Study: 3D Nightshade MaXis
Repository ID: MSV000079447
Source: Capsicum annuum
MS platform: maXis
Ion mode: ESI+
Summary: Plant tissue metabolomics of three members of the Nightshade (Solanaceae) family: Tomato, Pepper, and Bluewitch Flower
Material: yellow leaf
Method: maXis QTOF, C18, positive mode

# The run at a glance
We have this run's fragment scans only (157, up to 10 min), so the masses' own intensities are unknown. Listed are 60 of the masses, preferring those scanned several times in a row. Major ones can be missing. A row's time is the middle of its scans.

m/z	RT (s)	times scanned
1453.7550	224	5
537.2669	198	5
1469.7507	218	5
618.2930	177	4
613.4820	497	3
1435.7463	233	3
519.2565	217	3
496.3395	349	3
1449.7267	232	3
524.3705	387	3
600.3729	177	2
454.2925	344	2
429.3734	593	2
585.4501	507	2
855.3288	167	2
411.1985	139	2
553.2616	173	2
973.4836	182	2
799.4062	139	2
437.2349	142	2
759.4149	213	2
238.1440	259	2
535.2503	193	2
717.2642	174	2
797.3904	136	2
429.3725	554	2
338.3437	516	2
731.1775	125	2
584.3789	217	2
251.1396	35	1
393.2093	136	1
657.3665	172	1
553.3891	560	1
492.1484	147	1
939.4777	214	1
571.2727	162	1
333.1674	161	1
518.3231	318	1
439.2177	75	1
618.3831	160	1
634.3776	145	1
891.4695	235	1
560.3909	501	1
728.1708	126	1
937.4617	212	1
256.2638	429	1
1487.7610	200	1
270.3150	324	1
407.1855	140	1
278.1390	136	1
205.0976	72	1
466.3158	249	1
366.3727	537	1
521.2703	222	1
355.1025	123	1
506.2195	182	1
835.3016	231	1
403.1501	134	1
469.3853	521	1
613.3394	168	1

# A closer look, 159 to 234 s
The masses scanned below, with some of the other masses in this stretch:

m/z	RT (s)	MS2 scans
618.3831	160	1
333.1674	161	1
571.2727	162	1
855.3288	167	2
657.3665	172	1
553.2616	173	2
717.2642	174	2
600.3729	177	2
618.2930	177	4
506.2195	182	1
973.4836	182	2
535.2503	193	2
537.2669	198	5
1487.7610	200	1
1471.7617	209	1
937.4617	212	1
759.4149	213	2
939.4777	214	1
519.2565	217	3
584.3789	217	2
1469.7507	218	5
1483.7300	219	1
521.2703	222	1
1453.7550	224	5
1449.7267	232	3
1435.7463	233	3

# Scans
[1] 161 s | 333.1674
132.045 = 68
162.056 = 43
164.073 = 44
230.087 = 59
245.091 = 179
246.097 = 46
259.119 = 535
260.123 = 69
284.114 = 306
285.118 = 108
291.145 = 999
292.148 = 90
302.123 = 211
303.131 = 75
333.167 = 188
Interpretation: Likely formula C15H20N6O3 ([M+H]+, ion C15H21N6O3+). Confidence 0.71.
Peak assignments: 132.045 = C8H6NO+; 162.056 = C9H8NO2+; 259.119 = C13H15N4O2+ (C2H6N2O lost); 284.114 = C14H14N5O2+; 291.145 = C14H19N4O3+ (CH2N2 lost); 302.123 = C14H16N5O3+ (CH5N lost); 333.167 = C15H21N6O3+ precursor

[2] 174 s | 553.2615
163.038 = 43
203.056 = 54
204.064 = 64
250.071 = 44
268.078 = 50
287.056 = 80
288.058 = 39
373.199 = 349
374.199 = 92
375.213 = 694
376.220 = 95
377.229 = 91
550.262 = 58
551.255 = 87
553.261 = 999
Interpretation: Tentative composition C26H42NaO11+. Confidence 0.72.
Peak assignments: 203.056 = C8H11O6+; 373.199 = C20H30NaO5+; 375.213 = C20H32NaO5+; 377.229 = C20H34NaO5+

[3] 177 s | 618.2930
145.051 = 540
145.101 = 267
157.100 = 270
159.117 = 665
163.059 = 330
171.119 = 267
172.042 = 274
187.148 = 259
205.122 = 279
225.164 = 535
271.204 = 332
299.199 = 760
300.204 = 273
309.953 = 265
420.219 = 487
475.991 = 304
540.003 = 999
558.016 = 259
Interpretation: Tentative composition C29H48NO11S+. Confidence 0.71.
Peak assignments: 145.051 = C6H9O4+; 145.101 = C11H13+; 159.117 = C12H15+; 163.059 = C10H11S+; 171.119 = C13H15+; 172.042 = C7H10NO2S+; 187.148 = C14H19+; 205.122 = C13H17O2+; 225.164 = C17H21+; 271.204 = C19H27O+; 299.199 = C20H27O2+; 309.953 = C7H4NO11S+

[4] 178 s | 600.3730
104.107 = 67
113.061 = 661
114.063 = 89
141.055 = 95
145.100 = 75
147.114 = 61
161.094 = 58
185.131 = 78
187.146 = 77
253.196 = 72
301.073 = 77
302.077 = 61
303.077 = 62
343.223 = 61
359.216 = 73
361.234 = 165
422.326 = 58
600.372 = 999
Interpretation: Fragments with one fitting formula: 104.107 C5H14NO+. Formula: undetermined. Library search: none.

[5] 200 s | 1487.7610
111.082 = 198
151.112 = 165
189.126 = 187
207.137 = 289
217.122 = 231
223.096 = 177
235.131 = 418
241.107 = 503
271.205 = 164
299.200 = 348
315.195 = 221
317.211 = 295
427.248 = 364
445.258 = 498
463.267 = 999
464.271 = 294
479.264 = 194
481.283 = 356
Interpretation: Fragments with one fitting formula: 111.082 C7H11O+. Formula: undetermined. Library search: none.

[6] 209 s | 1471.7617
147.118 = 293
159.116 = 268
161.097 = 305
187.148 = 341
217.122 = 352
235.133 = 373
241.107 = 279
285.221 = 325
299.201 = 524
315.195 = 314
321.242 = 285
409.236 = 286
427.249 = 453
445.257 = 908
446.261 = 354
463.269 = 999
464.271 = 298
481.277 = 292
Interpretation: Fragments with one fitting formula: 147.118 C11H15+. Formula: undetermined. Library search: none.

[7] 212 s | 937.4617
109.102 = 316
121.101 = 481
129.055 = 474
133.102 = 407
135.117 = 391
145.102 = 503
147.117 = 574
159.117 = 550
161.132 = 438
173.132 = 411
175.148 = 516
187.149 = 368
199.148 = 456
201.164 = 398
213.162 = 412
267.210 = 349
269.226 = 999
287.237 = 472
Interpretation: Fragments with one fitting formula: 145.102 C11H13+, 135.117 C10H15+, 133.102 C10H13+, 109.102 C8H13+. Formula: undetermined. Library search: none.

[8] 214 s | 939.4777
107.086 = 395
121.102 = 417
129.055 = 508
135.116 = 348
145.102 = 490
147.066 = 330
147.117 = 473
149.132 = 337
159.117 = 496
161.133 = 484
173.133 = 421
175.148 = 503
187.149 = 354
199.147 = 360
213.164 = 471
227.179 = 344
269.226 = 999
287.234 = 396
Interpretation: Fragments with one fitting formula: 173.133 C13H17+, 161.133 C12H17+, 159.117 C12H15+, 147.117 C11H15+, 145.102 C11H13+, 121.102 C9H13+, 107.086 C8H11+. Formula: undetermined. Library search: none.

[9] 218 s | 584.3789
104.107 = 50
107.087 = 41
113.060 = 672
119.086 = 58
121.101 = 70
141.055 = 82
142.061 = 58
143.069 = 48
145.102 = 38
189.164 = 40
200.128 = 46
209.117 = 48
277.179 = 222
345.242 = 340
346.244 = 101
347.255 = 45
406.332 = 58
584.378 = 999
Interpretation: Fragments with one fitting formula: 145.102 C11H13+, 119.086 C9H11+, 107.087 C8H11+, 104.107 C5H14NO+. Formula: undetermined. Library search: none.

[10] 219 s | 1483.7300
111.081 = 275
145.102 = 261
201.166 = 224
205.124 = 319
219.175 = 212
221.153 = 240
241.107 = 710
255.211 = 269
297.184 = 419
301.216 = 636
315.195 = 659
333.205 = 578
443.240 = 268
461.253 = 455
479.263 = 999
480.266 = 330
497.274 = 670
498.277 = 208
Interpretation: Fragments with one fitting formula: 145.102 C11H13+. Formula: undetermined. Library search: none.

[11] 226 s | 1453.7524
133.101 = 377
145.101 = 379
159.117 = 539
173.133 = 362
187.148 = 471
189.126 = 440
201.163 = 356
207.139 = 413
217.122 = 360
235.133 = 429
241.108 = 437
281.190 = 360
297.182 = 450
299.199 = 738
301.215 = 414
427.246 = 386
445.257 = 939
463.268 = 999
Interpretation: Fragments with one fitting formula: 159.117 C12H15+. Formula: undetermined. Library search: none.

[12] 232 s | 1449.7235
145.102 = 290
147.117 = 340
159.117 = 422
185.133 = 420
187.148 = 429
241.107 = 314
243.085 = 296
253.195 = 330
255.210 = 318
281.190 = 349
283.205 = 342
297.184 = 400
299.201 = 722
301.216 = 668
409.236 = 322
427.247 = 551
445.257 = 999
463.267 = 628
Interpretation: Fragments with one fitting formula: 159.117 C12H15+, 145.102 C11H13+. Formula: undetermined. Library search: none.

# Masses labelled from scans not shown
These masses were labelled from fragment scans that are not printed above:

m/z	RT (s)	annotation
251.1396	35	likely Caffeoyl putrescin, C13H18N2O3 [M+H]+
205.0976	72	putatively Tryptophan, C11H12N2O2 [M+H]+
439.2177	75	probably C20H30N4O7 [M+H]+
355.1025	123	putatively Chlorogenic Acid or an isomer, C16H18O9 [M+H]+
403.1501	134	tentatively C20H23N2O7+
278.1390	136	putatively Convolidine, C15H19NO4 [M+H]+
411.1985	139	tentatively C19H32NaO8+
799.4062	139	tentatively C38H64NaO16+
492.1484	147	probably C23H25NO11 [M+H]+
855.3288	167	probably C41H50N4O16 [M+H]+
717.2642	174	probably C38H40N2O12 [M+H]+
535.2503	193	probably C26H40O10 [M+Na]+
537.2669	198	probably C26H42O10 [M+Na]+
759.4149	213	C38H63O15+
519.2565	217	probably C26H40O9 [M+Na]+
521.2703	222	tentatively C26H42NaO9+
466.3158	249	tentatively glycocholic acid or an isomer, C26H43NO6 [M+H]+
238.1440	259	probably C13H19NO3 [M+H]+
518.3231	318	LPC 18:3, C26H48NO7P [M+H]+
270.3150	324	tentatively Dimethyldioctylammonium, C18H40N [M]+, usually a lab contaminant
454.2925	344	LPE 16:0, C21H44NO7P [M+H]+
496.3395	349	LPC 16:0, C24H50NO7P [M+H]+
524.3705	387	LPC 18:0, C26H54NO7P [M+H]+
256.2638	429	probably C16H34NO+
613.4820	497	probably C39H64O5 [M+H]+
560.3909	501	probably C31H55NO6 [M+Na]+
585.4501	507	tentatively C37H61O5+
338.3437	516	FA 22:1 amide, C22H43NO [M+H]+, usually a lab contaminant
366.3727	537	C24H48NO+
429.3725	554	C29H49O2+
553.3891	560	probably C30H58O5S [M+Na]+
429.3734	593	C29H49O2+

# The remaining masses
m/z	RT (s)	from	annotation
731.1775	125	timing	probably [2M+Na]+ of the molecule that gives 355.1025 (putatively Chlorogenic Acid or an isomer)
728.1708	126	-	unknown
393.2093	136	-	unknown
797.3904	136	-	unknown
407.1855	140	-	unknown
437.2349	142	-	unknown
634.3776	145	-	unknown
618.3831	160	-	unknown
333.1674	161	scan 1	probably C15H20N6O3 [M+H]+
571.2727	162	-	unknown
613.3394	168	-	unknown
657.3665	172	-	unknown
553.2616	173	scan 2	tentatively C26H42NaO11+
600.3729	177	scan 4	unknown
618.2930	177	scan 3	tentatively C29H48NO11S+
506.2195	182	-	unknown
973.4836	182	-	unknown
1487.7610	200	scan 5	unknown
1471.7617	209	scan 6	unknown
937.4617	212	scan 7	unknown
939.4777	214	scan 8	unknown
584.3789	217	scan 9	unknown
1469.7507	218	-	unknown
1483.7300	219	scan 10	unknown
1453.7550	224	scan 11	unknown
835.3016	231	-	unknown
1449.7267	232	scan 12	unknown
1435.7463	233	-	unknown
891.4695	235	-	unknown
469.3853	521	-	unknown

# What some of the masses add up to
- At 123 s, 2 masses probably come from one molecule, putatively Chlorogenic Acid or an isomer (C16H18O9): 355.1025 [M+H]+ and 731.1775 [2M+Na]+.